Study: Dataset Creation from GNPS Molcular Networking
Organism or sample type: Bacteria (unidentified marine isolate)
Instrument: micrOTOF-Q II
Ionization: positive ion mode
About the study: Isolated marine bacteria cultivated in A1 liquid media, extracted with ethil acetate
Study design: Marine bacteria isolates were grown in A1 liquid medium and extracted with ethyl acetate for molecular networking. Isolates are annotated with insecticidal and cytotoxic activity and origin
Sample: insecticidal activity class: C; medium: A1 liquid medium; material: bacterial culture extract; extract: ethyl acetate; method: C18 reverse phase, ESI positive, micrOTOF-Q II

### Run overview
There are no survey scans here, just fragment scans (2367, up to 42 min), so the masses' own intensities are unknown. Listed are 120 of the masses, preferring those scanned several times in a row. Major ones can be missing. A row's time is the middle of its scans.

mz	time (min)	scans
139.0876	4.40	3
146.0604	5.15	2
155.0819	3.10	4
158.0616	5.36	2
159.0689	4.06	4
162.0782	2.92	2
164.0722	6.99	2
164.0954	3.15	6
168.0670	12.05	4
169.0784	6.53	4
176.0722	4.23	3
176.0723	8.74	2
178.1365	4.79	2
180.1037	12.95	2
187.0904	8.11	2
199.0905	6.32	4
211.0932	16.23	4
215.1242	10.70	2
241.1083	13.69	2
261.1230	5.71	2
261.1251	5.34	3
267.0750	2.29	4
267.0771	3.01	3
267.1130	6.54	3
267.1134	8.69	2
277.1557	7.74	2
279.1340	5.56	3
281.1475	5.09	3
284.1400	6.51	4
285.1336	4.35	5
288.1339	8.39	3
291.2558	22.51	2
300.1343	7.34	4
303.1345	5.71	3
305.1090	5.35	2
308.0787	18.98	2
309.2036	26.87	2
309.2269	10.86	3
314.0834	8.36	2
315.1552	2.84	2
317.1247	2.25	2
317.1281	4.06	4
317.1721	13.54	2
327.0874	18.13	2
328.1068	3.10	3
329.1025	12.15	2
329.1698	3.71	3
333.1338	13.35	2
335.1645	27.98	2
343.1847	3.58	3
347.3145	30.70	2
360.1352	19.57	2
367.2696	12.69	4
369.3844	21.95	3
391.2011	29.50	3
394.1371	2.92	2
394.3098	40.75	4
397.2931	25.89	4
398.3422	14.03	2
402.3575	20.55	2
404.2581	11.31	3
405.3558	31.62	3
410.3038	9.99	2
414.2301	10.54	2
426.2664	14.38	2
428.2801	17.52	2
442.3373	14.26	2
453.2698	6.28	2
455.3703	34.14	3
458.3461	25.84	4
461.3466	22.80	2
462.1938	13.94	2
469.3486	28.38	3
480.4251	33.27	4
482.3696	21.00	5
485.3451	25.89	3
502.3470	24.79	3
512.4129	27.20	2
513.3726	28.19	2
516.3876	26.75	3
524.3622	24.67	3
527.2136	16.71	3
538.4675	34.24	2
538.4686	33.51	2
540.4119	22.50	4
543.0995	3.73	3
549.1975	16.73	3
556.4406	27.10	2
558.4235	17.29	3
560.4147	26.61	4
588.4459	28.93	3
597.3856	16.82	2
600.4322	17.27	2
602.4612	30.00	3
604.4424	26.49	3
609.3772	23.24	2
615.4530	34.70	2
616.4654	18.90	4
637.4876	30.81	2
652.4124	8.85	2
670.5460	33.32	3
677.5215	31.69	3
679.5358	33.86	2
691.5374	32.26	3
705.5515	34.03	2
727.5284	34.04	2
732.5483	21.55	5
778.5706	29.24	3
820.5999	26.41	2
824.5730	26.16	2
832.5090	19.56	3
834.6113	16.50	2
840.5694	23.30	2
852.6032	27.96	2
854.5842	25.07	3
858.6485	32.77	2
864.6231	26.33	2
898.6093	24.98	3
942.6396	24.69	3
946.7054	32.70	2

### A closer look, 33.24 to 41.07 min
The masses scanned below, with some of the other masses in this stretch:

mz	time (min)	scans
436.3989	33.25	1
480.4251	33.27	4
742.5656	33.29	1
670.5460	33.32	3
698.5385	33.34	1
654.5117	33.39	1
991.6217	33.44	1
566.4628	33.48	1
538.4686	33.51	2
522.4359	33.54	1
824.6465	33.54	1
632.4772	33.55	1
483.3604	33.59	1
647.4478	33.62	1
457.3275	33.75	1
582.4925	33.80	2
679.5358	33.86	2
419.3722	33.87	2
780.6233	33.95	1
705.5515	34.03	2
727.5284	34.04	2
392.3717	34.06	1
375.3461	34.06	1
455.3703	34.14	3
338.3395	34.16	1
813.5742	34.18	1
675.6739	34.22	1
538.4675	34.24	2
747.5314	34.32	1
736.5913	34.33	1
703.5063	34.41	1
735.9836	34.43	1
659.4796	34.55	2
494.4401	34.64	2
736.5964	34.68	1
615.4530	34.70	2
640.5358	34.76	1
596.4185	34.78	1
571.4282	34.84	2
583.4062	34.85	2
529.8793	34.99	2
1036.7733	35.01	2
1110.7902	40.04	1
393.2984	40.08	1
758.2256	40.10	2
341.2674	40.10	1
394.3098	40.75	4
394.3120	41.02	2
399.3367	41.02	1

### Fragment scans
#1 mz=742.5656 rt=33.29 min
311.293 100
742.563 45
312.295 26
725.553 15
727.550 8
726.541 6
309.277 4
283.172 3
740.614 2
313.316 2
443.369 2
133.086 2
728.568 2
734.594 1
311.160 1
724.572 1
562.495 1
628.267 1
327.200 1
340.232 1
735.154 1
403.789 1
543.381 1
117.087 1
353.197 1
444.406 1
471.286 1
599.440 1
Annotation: [M+NH4]+ of C38H76O12; a weak lead is CCCCCCCCCCCCCCCCCC(=O)OCCOCCOCCOCCOCCOCCOCCOCCOCCOCCO or something close to it. (p = 0.65). Class: Fatty Acyls.
Peaks:
m/z 742.563 C38H80NO12+ (precursor)
m/z 311.293 C20H39O2+
m/z 309.277 C20H37O2+

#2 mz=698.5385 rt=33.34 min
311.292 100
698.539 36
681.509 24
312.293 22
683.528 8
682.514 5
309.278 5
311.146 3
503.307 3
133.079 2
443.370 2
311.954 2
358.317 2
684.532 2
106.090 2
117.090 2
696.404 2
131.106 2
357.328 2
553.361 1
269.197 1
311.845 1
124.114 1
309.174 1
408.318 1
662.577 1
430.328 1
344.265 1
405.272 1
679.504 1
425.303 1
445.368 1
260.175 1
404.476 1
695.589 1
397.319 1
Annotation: [M+NH4]+ of C36H72O11; a weak lead is CCCCCCCCCCCCCCCCCC(=O)OCCOCCOCCOCCOCCOCCOCCOCCOCCO or something close to it. (p = 0.66).
Peaks:
m/z 698.539 C36H76NO11+ (precursor)
m/z 681.509 C36H73O11+ (NH3 lost)
m/z 311.292 C20H39O2+
m/z 309.278 C20H37O2+

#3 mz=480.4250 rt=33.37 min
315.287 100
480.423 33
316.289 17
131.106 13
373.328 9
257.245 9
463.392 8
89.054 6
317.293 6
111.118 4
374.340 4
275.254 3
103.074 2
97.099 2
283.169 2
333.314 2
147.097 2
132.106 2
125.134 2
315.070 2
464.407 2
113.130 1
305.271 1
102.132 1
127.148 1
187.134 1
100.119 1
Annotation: Tentative composition C26H58NO6+. Much of the strong signal is not assigned to this ion.

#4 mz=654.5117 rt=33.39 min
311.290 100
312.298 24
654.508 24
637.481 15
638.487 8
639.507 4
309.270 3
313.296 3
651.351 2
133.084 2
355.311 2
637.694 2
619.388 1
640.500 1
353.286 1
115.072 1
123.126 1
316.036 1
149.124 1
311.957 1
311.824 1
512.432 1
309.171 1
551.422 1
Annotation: Likely CCCCCCCCCCCCCCCCCC(=O)OCCOCCOCCOCCOCCOCCOCCOCCO or a close isomer (C34H68O10, [M+NH4]+). (p = 0.71). Class: Fatty Acyls.
Peaks:
m/z 654.508 C34H72NO10+ (precursor)
m/z 638.487 C33H68NO10+ (CH4 lost)
m/z 637.481 C34H69O10+ (NH3 lost)
m/z 311.290 C20H39O2+

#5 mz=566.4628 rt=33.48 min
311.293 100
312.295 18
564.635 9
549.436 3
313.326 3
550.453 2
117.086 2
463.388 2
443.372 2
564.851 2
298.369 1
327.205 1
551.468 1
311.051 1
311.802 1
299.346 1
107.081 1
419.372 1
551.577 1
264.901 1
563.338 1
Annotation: [M+NH4]+ of C30H60O8; a weak lead is CCCCCCCCCCCCCCCCCC(=O)OCCOCCOCCOCCOCCOCCO or something close to it. (p = 0.66). Class: Fatty Acyls. This scan alone may not settle the call.
Peaks:
m/z 311.293 C20H39O2+

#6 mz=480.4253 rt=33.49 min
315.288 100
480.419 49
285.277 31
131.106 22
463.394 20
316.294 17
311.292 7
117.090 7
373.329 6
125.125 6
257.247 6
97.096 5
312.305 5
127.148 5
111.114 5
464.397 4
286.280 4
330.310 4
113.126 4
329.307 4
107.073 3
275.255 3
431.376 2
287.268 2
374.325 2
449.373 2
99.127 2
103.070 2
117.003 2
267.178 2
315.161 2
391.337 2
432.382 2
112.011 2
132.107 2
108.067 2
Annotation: Tentative composition C26H58NO6+. Much of the strong signal is not assigned to this ion.

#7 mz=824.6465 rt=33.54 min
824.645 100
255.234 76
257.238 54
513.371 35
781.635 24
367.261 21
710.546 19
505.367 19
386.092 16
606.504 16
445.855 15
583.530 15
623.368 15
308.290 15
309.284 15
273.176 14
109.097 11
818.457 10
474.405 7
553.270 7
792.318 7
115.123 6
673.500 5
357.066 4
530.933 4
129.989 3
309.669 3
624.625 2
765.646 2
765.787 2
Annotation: Mass differences fit HNCO to 781.635. Small ions: 115.123 C6H15N2+.

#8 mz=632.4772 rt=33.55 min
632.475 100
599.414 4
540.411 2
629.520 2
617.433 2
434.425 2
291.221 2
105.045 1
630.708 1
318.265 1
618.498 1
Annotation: Tentative composition C32H67NNaO9+. This ion alone may not settle the call.

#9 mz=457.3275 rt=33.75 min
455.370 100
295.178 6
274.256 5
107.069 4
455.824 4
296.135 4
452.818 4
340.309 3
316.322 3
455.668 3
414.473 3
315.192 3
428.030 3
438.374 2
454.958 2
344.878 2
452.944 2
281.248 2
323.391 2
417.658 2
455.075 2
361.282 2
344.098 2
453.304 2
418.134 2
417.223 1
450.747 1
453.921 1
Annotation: Tentative composition C24H50KO5+. This ion alone may not settle the call. Much of the strong signal is not assigned to this ion.

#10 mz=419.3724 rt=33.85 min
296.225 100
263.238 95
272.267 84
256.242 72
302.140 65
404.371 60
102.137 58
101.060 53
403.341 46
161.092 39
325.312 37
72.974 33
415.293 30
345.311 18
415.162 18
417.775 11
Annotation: Tentative composition C24H51O5+. This ion alone may not settle the call.

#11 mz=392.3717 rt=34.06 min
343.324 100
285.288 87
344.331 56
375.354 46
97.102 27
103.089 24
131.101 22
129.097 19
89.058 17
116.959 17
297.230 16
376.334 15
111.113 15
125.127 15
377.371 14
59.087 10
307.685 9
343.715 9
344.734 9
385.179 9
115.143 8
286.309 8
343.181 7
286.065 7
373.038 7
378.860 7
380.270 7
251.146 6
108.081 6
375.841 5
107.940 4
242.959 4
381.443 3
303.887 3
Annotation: Small ions: 108.081 C7H10N+, 97.102 C7H13+, 89.058 C4H9O2+, 59.087 C4H11+. Commonly read as 89.058 (polyethylene glycol unit), though other structures fit.

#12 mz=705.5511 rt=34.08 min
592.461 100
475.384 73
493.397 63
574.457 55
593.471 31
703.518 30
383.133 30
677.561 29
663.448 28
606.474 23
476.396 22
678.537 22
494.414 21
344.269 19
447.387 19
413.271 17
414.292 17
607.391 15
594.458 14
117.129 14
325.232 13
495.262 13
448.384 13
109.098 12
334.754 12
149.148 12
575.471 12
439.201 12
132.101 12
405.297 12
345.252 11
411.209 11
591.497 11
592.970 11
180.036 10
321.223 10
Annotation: Mass differences fit HCN to 678.537. Small ions: 117.129 C7H17O+.

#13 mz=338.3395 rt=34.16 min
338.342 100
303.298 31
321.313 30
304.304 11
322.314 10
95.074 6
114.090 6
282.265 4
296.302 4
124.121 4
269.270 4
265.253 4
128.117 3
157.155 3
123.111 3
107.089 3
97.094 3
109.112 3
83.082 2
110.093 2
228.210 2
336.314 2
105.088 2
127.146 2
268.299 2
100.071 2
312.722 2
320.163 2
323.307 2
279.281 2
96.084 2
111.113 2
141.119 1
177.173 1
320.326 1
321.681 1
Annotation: Tentative composition C22H44NO+.

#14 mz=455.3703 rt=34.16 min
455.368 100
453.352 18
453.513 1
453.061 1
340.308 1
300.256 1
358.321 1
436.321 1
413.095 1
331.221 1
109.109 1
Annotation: Ranked ion formulas (unconfirmed): C27H51O5+, score 0.11.

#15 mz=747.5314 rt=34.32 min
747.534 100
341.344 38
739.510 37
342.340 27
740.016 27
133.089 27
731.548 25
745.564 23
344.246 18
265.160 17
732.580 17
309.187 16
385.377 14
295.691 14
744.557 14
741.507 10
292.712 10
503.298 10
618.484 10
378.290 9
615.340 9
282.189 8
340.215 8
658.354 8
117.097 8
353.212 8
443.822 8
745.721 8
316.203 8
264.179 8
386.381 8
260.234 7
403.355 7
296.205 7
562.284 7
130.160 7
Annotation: Mass differences fit C5H7NO3 to 618.484. Small ions: 130.160 C8H20N+.

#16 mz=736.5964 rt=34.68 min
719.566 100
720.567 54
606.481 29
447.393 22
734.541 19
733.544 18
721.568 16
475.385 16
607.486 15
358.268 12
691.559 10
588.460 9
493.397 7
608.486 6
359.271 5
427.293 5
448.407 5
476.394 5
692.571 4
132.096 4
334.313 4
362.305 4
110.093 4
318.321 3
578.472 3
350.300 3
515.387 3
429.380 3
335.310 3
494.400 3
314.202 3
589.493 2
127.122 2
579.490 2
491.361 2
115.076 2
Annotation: Ranked ion formulas (unconfirmed): C46H78N3O4+, score 0.18. Mass differences fit NH3 to 719.566.

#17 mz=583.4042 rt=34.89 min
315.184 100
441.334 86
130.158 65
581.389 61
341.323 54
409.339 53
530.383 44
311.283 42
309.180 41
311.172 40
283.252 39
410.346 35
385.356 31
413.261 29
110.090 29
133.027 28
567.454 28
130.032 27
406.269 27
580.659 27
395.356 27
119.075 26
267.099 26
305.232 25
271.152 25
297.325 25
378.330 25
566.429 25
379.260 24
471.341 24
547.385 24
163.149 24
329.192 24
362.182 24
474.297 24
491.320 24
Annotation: Mass differences fit 2 H2O to 547.385. Small ions: 163.149 C12H19+, 130.158 C8H20N+.

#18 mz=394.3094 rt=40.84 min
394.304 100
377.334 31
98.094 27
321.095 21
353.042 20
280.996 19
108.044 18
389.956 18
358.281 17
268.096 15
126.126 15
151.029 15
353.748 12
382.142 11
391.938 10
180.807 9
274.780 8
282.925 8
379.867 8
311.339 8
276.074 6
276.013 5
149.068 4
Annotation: Small ions: 126.126 C8H16N+, 98.094 C6H12N+.

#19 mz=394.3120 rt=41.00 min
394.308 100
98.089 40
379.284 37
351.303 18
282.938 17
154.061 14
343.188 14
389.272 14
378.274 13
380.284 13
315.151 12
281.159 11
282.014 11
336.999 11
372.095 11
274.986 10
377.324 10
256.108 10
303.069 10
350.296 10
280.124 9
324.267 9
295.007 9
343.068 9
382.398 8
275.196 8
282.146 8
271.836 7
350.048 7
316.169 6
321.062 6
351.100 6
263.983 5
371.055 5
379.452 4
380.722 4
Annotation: Tentative composition C27H40NO+. The call may need more than this one scan.

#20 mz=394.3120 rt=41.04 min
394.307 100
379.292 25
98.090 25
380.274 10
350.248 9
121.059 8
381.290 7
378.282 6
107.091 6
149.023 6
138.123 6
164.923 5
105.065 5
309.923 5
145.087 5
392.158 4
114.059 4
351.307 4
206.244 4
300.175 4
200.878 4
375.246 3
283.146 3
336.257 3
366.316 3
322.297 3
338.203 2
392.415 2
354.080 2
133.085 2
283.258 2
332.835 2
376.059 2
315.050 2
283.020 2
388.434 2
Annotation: Mass differences fit CO to 366.316, HNCO to 351.307.

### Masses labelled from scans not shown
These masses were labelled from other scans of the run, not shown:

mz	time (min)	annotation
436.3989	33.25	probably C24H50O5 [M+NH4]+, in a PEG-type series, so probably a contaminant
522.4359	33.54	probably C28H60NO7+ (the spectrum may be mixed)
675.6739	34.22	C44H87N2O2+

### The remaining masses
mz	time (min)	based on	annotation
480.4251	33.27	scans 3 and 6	tentatively C26H58NO6+ (the spectrum may be mixed), in a PEG-type series, so probably a contaminant
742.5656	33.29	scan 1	tentatively CCCCCCCCCCCCCCCCCC(=O)OCCOCCOCCOCCOCCOCCOCCOCCOCCOCCO or an isomer, C38H76O12 [M+NH4]+, usually a lab contaminant
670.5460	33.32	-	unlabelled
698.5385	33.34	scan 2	tentatively CCCCCCCCCCCCCCCCCC(=O)OCCOCCOCCOCCOCCOCCOCCOCCOCCO or an isomer, C36H72O11 [M+NH4]+, usually a lab contaminant
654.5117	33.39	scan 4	likely CCCCCCCCCCCCCCCCCC(=O)OCCOCCOCCOCCOCCOCCOCCOCCO or an isomer, C34H68O10 [M+NH4]+, usually a lab contaminant
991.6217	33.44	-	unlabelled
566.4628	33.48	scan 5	tentatively CCCCCCCCCCCCCCCCCC(=O)OCCOCCOCCOCCOCCOCCO or an isomer, C30H60O8 [M+NH4]+, usually a lab contaminant
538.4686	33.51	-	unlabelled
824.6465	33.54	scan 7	unlabelled
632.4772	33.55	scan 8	tentatively C32H67NNaO9+
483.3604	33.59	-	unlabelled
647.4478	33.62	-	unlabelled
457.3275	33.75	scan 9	tentatively C24H50KO5+ (the spectrum may be mixed)
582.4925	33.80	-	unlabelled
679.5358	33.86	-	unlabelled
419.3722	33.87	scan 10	tentatively C24H51O5+
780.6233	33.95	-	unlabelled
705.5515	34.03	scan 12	unlabelled
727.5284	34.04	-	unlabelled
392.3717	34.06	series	likely an ethoxylated polymer, one of a series 44.026 Da apart in neutral mass
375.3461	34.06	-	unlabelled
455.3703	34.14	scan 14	unlabelled
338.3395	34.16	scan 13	tentatively C22H44NO+
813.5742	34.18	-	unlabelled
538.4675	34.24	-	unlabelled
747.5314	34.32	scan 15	unlabelled
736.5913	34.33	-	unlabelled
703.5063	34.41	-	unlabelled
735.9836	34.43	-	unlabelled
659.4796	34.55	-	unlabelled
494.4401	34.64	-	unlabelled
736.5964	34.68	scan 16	unlabelled
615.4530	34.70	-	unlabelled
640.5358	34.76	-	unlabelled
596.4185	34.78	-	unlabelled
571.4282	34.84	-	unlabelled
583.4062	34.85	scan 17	unlabelled
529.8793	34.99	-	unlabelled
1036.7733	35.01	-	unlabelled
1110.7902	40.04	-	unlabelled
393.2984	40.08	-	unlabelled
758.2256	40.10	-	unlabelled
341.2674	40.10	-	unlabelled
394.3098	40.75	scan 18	unlabelled
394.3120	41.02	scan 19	tentatively C27H40NO+
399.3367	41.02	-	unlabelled